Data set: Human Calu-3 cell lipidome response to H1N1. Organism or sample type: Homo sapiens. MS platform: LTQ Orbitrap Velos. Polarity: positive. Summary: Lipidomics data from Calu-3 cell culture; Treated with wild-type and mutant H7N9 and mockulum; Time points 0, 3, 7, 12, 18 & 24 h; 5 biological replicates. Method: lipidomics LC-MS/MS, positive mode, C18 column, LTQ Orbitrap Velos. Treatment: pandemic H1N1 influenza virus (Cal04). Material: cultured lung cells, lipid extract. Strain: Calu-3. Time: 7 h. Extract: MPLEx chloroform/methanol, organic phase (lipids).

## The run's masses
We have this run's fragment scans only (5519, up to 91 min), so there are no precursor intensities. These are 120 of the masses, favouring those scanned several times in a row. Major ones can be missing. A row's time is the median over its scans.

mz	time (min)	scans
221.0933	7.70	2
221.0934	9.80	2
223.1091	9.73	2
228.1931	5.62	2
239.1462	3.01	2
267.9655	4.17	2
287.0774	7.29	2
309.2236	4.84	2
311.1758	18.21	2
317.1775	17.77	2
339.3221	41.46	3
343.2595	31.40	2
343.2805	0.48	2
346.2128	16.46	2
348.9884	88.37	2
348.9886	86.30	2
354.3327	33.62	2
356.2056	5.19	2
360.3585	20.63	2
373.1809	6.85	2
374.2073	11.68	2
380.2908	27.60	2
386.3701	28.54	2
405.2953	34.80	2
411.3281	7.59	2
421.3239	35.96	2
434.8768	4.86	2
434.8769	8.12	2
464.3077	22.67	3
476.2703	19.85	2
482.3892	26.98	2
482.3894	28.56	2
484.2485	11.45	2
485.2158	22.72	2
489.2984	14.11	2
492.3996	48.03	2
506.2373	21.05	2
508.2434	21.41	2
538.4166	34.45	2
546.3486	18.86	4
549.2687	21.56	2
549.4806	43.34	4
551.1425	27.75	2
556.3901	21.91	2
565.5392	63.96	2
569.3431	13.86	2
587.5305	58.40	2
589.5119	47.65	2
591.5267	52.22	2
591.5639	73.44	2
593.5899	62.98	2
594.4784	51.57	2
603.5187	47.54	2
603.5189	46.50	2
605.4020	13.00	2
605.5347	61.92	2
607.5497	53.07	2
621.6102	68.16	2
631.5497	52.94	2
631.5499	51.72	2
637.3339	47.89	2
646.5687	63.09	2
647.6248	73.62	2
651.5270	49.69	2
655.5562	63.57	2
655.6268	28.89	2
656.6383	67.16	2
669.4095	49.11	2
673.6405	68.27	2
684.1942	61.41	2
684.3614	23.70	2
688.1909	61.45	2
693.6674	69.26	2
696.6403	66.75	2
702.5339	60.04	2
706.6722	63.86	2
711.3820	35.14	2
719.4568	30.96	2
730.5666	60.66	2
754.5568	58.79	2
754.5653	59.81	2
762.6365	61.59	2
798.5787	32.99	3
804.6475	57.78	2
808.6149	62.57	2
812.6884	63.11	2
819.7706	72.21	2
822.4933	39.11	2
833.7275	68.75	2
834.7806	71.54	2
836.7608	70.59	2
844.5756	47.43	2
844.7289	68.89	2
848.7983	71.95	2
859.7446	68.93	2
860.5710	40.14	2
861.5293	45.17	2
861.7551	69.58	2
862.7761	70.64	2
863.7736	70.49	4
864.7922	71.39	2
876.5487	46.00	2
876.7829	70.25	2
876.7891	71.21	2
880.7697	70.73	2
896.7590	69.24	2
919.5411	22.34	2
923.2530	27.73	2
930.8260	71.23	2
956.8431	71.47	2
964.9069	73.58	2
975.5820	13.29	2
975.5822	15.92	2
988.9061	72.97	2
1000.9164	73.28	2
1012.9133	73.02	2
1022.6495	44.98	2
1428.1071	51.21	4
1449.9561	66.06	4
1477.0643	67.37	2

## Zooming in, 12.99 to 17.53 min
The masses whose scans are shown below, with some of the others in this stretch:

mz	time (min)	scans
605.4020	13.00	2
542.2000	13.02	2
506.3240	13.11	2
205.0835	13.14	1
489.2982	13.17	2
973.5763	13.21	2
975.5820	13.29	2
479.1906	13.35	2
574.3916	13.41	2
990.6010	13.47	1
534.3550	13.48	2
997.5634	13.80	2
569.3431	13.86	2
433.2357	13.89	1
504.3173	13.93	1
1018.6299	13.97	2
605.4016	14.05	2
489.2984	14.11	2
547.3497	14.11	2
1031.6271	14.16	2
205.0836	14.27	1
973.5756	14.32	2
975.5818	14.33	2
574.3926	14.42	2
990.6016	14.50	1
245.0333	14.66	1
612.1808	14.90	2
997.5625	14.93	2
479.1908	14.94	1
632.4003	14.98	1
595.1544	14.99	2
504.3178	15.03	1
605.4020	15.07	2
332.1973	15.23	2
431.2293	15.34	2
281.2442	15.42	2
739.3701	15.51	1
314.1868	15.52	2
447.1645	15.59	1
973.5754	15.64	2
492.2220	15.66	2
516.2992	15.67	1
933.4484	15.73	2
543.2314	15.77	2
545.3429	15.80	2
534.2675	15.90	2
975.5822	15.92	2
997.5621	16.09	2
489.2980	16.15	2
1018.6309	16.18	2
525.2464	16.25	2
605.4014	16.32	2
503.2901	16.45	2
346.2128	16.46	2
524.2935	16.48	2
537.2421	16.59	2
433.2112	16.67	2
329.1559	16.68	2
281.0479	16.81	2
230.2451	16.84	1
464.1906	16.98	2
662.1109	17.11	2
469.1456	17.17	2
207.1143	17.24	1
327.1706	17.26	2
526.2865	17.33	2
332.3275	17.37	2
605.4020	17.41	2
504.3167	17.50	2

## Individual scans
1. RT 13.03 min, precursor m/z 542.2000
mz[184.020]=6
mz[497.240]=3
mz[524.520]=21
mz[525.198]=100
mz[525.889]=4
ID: Formula candidates: C26H33NNaO10+, score 0.19. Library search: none.

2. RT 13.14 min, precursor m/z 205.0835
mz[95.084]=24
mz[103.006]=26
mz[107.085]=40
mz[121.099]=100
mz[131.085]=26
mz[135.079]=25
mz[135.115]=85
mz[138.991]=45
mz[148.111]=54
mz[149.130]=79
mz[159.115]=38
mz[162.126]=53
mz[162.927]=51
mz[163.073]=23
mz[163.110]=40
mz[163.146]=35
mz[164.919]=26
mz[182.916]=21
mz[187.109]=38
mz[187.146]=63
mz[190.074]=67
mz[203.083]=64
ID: Mass differences fit C2H2O to 163.073. Low-mass fragments fit 107.085 C8H11+. Formula: undetermined. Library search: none.

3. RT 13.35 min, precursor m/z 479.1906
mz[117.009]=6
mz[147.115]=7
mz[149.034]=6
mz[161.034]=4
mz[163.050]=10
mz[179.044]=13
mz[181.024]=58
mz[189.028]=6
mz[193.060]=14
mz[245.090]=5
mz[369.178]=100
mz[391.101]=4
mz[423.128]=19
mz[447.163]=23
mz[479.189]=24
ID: Mass differences fit CH4O to 447.163, C4H8 to 423.128. Formula: undetermined. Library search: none.

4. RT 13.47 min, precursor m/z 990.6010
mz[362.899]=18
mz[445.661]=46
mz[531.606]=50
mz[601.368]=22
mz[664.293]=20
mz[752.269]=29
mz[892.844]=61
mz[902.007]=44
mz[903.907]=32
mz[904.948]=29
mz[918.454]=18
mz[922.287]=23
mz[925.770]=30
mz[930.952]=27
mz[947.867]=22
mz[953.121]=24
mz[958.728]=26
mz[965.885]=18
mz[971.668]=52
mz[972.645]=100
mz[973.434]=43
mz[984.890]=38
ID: Tentative composition C54H85N3NaO12+. Another ion of the same compound would help confirm this. Some main peaks are unassigned, so the spectrum may be mixed.

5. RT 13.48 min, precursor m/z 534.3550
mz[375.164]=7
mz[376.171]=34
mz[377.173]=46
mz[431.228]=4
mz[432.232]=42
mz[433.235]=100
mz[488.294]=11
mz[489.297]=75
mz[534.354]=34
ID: Mass differences fit C2H7N to 489.297. Formula candidates: C27H53NO7P+, score 0.36. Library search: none.

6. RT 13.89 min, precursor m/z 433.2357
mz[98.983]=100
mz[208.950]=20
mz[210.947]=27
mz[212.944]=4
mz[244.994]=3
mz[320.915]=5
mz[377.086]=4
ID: Formula candidates: C24H34KN4O+, score 0.56. Top candidate: [M+K]+ of C24H34N4O. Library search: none.

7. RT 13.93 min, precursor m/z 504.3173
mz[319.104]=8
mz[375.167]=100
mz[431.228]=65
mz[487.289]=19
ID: Mass differences fit NH3 to 487.289. Formula candidates: C26H50NO4S2+, score 0.21. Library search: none.

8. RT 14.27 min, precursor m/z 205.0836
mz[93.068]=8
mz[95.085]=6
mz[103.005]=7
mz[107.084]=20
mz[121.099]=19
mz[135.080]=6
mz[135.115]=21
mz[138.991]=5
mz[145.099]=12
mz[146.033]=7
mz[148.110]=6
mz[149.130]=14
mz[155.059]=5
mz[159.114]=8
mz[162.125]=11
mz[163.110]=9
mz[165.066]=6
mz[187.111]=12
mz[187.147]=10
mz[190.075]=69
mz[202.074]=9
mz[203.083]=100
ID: Tentative composition C10H14NaO3+. The call may need more than this one scan.

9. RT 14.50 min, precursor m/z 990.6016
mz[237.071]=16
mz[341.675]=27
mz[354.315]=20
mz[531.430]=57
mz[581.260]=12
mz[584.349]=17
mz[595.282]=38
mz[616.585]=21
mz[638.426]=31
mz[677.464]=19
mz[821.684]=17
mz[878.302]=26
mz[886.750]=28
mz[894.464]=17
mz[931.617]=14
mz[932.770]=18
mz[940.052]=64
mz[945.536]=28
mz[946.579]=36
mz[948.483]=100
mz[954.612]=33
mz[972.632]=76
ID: Tentative composition C54H85N3NaO12+. Another ion of the same compound would help confirm this.

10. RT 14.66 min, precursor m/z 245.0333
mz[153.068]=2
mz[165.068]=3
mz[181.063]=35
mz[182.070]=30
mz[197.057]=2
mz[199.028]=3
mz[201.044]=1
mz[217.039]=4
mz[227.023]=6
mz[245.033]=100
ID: Probably not a sample metabolite as such: calcium adduct ion, CaC8H13O6+. (p = 0.72)

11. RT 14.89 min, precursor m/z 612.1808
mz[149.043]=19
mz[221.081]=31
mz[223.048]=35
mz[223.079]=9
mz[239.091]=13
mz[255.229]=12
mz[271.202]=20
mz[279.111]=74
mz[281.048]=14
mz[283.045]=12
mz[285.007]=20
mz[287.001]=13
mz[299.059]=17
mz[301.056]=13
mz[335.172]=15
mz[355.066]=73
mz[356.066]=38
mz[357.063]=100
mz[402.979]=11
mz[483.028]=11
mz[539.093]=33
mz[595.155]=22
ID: Mass differences fit NH3 to 595.155. Formula candidates: C29H30N3O12+, score 0.15. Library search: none.

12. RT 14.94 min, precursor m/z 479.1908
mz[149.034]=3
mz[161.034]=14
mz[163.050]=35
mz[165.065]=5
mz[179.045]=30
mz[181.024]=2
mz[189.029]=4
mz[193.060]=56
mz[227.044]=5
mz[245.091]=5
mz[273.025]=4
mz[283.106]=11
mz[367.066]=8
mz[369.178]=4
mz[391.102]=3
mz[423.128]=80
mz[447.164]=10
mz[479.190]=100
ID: Mass differences fit CH4O to 447.164, C4H8 to 423.128. Formula: undetermined. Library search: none.

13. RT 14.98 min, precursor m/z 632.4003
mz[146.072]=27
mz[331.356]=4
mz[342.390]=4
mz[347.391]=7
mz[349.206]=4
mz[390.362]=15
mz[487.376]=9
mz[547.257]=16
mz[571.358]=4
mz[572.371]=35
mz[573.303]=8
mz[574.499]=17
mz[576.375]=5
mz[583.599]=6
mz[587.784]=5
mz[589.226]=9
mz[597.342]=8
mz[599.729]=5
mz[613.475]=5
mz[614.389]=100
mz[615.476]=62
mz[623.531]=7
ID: Tentative composition C32H58NO11+.

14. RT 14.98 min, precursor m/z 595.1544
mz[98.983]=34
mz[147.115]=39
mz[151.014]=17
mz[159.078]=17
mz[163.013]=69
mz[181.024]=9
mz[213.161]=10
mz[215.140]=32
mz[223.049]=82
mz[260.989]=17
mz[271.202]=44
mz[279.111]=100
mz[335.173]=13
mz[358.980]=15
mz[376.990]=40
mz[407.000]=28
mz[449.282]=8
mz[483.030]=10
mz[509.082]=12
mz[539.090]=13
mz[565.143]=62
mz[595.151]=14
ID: Mass differences fit CH2O to 565.143, C4H8 to 539.090. Formula candidates: C25H33NaO13P+, score 0.24. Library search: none.

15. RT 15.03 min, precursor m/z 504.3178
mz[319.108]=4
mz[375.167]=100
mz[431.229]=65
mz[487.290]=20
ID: Mass differences fit NH3 to 487.290. Formula candidates: C26H50NO4S2+, score 0.17. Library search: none.

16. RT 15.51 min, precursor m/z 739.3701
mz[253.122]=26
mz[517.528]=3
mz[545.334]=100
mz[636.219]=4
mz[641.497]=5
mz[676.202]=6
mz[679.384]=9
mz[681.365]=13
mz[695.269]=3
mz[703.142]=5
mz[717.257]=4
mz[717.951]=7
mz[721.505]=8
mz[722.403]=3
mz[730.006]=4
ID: Tentative composition C42H51N4O8+.

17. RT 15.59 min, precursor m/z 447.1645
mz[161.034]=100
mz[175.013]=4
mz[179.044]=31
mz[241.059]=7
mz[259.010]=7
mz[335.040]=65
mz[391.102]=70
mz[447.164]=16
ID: Mass differences fit C4H8 to 391.102. Formula candidates: C22H24N4NaO5+, score 0.13. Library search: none.

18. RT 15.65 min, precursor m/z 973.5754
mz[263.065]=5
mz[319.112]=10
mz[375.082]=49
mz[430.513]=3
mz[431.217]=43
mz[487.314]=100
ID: Tentative composition C54H82N2NaO12+. (p = 0.62).
Peaks:
  263.065 = C10H12N2NaO5+

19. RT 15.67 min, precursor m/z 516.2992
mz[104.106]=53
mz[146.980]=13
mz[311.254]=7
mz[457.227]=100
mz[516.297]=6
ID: Tentative composition C26H46NO7S+. The call may need more than this one scan. (p = 0.79).
Peaks:
  146.980 = C3HNO6+•
  457.227 = C23H37O7S+
  516.297 = precursor

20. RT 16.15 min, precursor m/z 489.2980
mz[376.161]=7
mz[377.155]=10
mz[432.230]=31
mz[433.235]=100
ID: Mass differences fit C4H8 to 433.235. Formula candidates: C32H41O4+, score 0.08. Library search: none.

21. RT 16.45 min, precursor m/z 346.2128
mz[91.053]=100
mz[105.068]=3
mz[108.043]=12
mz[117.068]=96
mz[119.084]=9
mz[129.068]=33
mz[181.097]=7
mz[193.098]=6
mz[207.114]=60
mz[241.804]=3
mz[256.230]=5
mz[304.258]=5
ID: Tentative composition C19H28N3O3+.

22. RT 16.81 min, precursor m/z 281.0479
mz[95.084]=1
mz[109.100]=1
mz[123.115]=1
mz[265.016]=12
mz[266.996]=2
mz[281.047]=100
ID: Formula candidates: C13H13O5S+, score 0.43. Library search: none.

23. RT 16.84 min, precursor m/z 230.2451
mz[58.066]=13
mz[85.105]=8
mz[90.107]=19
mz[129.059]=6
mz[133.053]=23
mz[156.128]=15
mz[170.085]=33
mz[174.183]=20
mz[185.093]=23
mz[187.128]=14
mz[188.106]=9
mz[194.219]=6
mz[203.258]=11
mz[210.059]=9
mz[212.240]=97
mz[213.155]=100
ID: Mass differences fit C4H8 to 174.183. Formula: undetermined. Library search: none.

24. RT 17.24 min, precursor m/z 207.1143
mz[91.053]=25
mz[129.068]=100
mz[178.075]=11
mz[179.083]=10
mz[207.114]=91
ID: Mass differences fit C2H4 to 179.083, C6H6 to 129.068. Formula candidates: C14H16Na+, score 0.12. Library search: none.

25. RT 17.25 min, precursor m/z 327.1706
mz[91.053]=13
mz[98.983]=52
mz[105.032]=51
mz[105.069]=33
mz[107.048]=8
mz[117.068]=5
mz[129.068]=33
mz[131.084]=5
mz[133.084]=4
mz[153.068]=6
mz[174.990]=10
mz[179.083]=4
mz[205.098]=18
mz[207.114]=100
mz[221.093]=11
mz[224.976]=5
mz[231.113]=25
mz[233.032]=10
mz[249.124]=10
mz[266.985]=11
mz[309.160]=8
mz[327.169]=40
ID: Tentative composition C19H23N2O3+. This scan alone may not settle the call.

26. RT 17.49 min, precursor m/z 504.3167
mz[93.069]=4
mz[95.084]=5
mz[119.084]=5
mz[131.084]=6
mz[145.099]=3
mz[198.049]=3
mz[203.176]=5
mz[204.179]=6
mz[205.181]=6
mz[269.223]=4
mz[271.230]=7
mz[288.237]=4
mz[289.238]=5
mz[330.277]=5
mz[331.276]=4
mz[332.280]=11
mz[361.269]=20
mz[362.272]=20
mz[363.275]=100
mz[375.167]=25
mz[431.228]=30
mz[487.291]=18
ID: Mass differences fit NH3 to 487.291. Formula: undetermined. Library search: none.

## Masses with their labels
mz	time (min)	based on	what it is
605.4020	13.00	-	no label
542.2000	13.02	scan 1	no label
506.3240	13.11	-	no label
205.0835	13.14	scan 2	no label
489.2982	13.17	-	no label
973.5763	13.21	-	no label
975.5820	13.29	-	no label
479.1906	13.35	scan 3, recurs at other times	no label (perhaps background, or a peak's tail)
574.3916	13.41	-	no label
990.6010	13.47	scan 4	tentatively C54H85N3NaO12+ (the spectrum may be mixed)
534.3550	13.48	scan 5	no label
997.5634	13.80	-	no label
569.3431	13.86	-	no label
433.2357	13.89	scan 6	no label
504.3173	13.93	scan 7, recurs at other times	no label (perhaps background, or a peak's tail)
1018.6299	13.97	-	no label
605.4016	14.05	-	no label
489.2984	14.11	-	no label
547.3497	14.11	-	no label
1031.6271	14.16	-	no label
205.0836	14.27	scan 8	tentatively C10H14NaO3+
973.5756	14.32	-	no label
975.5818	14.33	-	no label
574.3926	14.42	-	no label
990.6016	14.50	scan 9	tentatively C54H85N3NaO12+
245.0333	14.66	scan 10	probably a calcium adduct ion
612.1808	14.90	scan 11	no label
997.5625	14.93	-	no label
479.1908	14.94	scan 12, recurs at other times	no label (perhaps background, or a peak's tail)
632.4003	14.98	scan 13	tentatively C32H58NO11+
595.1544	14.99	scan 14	no label
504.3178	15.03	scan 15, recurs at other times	no label (perhaps background, or a peak's tail)
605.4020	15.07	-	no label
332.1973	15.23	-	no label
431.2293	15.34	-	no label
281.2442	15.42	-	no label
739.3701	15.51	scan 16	tentatively C42H51N4O8+
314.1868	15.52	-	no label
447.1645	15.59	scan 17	no label
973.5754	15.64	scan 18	tentatively C54H82N2NaO12+
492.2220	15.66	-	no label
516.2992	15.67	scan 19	tentatively C26H46NO7S+
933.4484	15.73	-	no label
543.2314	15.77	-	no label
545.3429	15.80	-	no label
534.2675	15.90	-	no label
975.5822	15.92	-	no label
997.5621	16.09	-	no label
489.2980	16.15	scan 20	no label
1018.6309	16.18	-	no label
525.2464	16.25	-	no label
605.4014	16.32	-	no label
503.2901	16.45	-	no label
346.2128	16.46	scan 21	tentatively C19H28N3O3+
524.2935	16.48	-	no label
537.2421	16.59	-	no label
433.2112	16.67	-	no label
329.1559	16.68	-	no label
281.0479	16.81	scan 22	no label
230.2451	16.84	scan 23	no label
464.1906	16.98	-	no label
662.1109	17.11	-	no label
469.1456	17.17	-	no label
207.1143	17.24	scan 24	no label
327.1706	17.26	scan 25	tentatively C19H23N2O3+
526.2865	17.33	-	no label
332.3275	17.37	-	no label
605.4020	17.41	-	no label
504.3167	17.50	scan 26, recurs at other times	no label (perhaps background, or a peak's tail)